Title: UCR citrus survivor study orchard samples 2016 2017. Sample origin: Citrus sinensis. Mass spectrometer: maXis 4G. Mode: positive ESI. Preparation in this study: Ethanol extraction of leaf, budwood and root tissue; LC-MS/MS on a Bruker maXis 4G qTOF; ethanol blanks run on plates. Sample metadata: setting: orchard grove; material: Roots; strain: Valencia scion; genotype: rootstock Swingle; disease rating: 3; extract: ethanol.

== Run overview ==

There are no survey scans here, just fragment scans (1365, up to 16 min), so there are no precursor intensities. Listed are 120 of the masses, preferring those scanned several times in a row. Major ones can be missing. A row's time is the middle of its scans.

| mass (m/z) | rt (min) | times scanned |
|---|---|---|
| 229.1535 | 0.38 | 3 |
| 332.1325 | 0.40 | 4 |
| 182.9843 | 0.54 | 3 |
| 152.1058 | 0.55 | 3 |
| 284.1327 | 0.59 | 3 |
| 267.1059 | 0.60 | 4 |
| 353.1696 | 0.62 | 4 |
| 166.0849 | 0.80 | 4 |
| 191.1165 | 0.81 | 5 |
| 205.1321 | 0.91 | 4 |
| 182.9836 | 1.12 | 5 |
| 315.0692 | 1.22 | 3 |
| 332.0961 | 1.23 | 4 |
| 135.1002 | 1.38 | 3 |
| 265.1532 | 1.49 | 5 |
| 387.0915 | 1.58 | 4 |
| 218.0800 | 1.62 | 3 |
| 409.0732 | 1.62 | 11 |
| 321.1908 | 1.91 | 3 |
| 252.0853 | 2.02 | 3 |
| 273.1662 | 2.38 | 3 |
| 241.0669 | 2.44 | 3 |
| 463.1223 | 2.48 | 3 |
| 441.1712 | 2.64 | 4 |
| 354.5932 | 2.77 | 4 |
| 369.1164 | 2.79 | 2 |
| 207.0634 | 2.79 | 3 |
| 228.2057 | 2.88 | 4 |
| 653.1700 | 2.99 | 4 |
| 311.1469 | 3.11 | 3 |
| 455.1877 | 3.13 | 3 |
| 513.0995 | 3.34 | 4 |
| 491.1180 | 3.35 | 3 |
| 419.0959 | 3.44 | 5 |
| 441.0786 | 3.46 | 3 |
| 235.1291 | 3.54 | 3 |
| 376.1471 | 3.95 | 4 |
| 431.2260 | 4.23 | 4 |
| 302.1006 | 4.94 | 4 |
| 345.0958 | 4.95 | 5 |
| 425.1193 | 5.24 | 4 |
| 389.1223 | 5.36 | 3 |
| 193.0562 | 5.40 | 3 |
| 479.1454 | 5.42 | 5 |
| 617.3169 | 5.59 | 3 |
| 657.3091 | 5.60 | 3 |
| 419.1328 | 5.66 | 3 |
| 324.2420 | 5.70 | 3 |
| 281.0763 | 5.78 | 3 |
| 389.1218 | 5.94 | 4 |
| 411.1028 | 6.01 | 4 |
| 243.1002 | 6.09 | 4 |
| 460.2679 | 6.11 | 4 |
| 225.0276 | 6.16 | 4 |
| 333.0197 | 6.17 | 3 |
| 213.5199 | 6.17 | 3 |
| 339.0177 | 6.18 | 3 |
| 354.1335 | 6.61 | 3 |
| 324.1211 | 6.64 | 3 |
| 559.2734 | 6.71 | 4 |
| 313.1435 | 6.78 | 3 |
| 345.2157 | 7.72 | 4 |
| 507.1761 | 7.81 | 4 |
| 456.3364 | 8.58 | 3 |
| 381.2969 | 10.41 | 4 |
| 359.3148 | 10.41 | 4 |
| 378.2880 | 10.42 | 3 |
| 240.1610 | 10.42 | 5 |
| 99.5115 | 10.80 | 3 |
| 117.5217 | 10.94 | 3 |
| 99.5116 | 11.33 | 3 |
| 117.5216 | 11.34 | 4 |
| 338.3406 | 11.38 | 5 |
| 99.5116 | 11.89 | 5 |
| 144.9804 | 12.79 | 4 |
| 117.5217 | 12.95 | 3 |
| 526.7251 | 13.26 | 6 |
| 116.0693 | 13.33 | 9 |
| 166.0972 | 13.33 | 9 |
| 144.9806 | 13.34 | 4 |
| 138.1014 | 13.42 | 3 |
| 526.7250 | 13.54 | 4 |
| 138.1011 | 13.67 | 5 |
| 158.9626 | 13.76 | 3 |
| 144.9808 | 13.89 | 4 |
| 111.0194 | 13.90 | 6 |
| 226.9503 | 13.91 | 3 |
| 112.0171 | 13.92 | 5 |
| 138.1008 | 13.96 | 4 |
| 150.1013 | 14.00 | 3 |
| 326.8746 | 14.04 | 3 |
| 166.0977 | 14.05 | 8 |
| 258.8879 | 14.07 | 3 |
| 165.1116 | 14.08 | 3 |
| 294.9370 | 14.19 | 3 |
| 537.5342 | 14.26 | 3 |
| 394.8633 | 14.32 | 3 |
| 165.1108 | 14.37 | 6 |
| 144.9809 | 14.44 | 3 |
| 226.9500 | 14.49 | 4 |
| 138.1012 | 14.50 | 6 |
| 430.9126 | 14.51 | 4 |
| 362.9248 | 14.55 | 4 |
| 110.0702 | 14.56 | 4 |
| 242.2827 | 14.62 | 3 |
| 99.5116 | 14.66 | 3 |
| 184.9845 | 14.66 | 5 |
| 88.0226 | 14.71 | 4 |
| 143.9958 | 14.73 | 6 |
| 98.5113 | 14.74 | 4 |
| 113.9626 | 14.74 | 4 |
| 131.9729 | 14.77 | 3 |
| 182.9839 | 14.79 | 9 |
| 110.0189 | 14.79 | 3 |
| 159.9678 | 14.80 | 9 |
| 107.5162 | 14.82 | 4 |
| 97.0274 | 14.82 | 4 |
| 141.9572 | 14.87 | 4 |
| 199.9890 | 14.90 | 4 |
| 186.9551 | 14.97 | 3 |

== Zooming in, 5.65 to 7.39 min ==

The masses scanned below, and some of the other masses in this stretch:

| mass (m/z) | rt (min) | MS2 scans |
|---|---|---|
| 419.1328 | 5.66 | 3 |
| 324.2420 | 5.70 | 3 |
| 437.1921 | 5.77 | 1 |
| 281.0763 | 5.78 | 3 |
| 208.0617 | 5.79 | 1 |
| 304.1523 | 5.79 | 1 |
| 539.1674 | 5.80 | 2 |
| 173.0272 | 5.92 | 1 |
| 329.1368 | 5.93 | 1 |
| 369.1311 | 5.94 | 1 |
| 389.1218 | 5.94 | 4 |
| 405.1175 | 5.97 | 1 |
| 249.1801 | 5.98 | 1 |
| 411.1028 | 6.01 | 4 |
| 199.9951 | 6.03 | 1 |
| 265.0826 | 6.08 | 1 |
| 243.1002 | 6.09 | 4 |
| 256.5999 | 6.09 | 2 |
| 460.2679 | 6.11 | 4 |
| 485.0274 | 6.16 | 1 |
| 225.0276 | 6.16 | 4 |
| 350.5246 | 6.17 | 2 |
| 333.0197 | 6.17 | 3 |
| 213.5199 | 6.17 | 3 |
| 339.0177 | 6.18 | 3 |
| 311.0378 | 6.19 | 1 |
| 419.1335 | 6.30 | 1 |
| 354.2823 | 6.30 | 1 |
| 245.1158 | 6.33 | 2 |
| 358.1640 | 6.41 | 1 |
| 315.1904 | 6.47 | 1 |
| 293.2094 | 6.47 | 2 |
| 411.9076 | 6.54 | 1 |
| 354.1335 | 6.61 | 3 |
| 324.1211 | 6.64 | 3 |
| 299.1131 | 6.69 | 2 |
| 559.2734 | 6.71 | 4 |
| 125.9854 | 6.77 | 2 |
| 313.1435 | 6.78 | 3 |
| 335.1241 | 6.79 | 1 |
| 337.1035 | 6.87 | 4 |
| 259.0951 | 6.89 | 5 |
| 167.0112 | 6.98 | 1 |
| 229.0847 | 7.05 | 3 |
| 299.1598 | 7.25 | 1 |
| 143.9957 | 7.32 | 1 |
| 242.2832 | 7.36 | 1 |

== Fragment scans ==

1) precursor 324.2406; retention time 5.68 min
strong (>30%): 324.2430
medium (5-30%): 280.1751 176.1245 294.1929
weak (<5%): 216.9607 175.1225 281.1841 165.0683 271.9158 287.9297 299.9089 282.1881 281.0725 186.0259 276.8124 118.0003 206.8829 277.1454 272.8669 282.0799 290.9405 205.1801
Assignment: Tentative composition C21H30N3+. This scan alone may not settle the call.

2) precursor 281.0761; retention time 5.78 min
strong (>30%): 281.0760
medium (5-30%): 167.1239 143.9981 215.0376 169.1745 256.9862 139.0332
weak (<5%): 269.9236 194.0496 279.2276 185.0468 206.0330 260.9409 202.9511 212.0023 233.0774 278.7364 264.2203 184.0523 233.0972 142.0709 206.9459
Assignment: Tentative composition C15H14NaO4+. This scan alone may not settle the call.

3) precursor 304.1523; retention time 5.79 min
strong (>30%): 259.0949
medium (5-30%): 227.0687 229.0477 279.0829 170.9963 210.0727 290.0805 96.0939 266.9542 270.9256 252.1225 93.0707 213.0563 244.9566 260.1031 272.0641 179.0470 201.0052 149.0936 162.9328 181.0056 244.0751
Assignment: Tentative composition C17H22NO4+. This scan alone may not settle the call.
Annotated peaks: 259.0949 C15H15O4+ loss of C2H7N; 252.1225 C13H18NO4+ loss of C4H4; 227.0687 C14H11O3+; 93.0707 C7H9+

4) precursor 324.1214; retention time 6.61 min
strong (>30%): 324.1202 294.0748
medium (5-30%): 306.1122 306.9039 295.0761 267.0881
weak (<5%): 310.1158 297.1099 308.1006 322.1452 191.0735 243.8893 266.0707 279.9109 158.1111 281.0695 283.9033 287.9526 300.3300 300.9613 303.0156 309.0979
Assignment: Tentative composition C19H18NO4+. This scan alone may not settle the call.
Annotated peaks: 324.1202 C19H18NO4+ precursor; 306.1122 C19H16NO3+ loss of H2O; 297.1099 C18H17O4+ loss of HCN; 294.0748 C17H12NO4+ loss of C2H6

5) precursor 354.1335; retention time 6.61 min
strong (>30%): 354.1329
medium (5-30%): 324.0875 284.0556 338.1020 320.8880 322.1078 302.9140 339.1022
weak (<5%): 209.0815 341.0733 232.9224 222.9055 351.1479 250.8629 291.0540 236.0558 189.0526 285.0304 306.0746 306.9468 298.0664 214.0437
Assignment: Tentative composition C20H20NO5+.
Annotated peaks: 354.1329 C20H20NO5+ precursor; 338.1020 C19H16NO5+ loss of CH4; 324.0875 C18H14NO5+ loss of C2H6; 322.1078 C19H16NO4+ loss of CH4O; 306.0746 C18H12NO4+; 284.0556 C15H10NO5+ loss of C5H10; 236.0558 C11H10NO5+ loss of C9H10; 209.0815 C11H13O4+ loss of C9H7NO

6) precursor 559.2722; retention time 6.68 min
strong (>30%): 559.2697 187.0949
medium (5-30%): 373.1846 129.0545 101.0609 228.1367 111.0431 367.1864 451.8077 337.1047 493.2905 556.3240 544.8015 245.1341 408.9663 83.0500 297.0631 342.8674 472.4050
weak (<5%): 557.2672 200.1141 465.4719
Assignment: Small ions: 101.0609 C5H9O2+, 83.0500 C5H7O+.

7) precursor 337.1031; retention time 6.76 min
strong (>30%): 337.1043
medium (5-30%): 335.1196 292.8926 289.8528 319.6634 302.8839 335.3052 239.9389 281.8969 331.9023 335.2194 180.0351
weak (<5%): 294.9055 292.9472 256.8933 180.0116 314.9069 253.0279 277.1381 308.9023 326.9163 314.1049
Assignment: Tentative composition C18H18NaO5+. This ion alone may not settle the call.

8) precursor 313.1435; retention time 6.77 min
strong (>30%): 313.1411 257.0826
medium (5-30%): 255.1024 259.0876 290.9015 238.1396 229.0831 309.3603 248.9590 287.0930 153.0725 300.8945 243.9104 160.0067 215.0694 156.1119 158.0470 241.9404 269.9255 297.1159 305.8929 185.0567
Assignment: Composition C19H21O4+; not identified further.

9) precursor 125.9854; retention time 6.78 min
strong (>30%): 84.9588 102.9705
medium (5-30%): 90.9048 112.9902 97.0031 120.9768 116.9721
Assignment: Probably not a sample metabolite as such: calcium adduct ion, CaC3H4NO2+. This scan alone may not settle the call.

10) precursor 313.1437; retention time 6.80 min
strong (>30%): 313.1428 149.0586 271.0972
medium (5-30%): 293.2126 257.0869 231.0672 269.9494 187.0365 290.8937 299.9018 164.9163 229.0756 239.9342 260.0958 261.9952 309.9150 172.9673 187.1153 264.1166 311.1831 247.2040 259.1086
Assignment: C19H21O4+; most likely C19H20O4 as [M+H]+. No structure assigned.

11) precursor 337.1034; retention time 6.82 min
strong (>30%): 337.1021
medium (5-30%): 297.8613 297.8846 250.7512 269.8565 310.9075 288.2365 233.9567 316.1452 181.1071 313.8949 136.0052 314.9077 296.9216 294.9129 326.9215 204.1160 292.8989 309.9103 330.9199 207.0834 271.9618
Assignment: Tentative composition C18H18NaO5+. This ion alone may not settle the call.

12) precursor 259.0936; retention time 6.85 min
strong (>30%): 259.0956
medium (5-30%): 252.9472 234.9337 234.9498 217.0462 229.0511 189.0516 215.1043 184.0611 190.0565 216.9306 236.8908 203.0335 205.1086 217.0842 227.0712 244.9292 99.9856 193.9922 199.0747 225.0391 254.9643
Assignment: Losses from the precursor: C2H2O to 217.0842, C3H6 to 217.0462, CO2 to 215.1043, C2H5NO2 to 184.0611.

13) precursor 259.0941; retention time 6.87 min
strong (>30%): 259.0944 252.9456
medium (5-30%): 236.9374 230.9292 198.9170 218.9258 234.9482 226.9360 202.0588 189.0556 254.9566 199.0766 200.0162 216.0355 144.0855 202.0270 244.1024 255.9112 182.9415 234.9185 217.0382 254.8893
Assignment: Composition C15H15O4+; not identified further. This scan alone may not settle the call.

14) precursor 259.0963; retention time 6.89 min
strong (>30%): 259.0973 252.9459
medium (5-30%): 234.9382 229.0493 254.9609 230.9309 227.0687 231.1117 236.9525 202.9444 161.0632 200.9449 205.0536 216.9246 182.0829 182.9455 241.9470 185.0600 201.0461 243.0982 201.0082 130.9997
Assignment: Composition C15H15O4+; not identified further. This scan alone may not settle the call. Much of the strong signal is not assigned to this ion.

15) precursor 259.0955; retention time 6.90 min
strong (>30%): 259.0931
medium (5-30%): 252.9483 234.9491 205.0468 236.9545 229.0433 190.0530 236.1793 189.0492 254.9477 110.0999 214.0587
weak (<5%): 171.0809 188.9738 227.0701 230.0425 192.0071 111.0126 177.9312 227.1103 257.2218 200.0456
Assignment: Losses from the precursor: CH4O to 227.0701.

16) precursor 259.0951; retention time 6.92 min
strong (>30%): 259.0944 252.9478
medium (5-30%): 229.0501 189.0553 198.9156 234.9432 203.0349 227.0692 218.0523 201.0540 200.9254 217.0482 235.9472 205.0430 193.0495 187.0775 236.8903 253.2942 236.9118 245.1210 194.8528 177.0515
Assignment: Composition C15H15O4+; not identified further. This scan alone may not settle the call.

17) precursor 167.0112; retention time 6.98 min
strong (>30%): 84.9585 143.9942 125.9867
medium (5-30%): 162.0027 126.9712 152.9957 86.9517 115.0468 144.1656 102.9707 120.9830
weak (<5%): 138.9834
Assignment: Likely inorganic or metal-containing ion.

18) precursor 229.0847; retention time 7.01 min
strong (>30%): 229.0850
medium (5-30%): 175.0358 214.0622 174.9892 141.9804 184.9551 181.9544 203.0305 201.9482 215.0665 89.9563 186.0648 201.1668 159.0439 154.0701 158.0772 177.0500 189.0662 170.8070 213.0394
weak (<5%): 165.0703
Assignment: Composition C14H13O3+; not identified further. This scan alone may not settle the call.

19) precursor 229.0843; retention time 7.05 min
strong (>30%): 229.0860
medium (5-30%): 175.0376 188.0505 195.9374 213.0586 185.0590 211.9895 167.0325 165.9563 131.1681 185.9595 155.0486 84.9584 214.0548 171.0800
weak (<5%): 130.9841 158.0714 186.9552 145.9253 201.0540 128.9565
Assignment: Composition C14H13O3+; not identified further. This scan alone may not settle the call.

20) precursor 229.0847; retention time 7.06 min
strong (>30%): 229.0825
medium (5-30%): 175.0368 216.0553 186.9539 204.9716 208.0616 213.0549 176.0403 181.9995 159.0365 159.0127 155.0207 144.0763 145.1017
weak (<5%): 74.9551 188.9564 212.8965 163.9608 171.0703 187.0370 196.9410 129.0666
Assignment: Losses from the precursor: C3H6 to 187.0370. Small ions: 145.1017 C11H13+.

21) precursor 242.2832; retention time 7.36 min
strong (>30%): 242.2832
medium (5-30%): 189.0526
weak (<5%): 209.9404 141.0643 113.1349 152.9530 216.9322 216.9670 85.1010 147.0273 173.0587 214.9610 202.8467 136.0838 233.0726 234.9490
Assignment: Composition C16H36N+; not identified further. This scan alone may not settle the call.

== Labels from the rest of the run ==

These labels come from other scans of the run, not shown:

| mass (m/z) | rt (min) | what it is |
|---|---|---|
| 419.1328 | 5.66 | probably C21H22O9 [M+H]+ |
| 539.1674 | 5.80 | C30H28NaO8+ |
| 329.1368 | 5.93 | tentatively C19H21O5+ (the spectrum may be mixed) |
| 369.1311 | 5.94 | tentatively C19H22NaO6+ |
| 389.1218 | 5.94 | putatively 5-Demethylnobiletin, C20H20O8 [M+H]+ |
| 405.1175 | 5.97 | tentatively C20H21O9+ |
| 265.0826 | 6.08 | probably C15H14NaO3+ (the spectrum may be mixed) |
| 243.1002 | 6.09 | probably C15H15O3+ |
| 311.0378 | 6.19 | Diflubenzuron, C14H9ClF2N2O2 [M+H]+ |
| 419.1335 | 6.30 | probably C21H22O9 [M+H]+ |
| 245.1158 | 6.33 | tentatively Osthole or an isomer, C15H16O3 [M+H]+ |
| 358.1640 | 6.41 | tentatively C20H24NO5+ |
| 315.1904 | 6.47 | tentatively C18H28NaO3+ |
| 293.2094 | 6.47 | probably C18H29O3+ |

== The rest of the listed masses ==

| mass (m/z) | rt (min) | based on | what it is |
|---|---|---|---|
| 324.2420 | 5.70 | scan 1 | tentatively C21H30N3+ |
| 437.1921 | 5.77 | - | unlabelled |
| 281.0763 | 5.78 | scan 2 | tentatively C15H14NaO4+ |
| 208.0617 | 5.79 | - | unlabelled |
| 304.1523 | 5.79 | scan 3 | tentatively C17H22NO4+ |
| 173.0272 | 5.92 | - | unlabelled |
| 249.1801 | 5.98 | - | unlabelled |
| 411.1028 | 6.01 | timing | probably [M+Na]+ of the molecule that gives 389.1218 (putatively 5-Demethylnobiletin) |
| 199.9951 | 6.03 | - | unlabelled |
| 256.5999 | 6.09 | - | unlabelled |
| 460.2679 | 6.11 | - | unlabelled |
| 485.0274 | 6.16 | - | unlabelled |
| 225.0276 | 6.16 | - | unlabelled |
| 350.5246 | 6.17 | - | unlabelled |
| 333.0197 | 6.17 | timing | probably [M+Na]+ of the molecule that gives 311.0378 (Diflubenzuron) |
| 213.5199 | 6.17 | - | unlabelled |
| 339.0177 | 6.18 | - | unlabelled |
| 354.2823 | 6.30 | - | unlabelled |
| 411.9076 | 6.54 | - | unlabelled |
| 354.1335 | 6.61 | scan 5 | tentatively C20H20NO5+ |
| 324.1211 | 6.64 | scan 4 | tentatively C19H18NO4+ |
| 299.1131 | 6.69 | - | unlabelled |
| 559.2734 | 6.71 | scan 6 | unlabelled |
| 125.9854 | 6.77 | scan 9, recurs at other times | probably a calcium adduct ion (perhaps background, or a peak's tail) |
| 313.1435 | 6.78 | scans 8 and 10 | probably C19H20O4 [M+H]+ |
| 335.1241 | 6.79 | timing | probably [M+Na]+ of the molecule that gives 313.1435 (C19H20O4) |
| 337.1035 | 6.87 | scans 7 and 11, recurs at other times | tentatively C18H18NaO5+ (perhaps background, or a peak's tail) |
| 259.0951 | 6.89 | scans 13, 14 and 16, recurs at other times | probably C15H15O4+ (perhaps background, or a peak's tail) |
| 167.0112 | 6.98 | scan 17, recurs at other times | probably an inorganic or metal-containing ion (perhaps background, or a peak's tail) |
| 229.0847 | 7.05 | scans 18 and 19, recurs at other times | probably C14H13O3+ (perhaps background, or a peak's tail) |
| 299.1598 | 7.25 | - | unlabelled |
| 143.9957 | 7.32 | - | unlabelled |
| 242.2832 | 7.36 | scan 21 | probably C16H36N+ |

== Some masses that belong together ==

- At 5.94 min, 2 masses probably come from one molecule, putatively 5-Demethylnobiletin (C20H20O8): 389.1218 [M+H]+ and 411.1028 [M+Na]+.
- At 6.19 min, 2 masses probably come from one molecule, Diflubenzuron (C14H9ClF2N2O2): 311.0378 [M+H]+ and 333.0197 [M+Na]+.
- At 6.78 min, 2 masses probably come from one molecule, C19H20O4: 313.1435 [M+H]+ and 335.1241 [M+Na]+.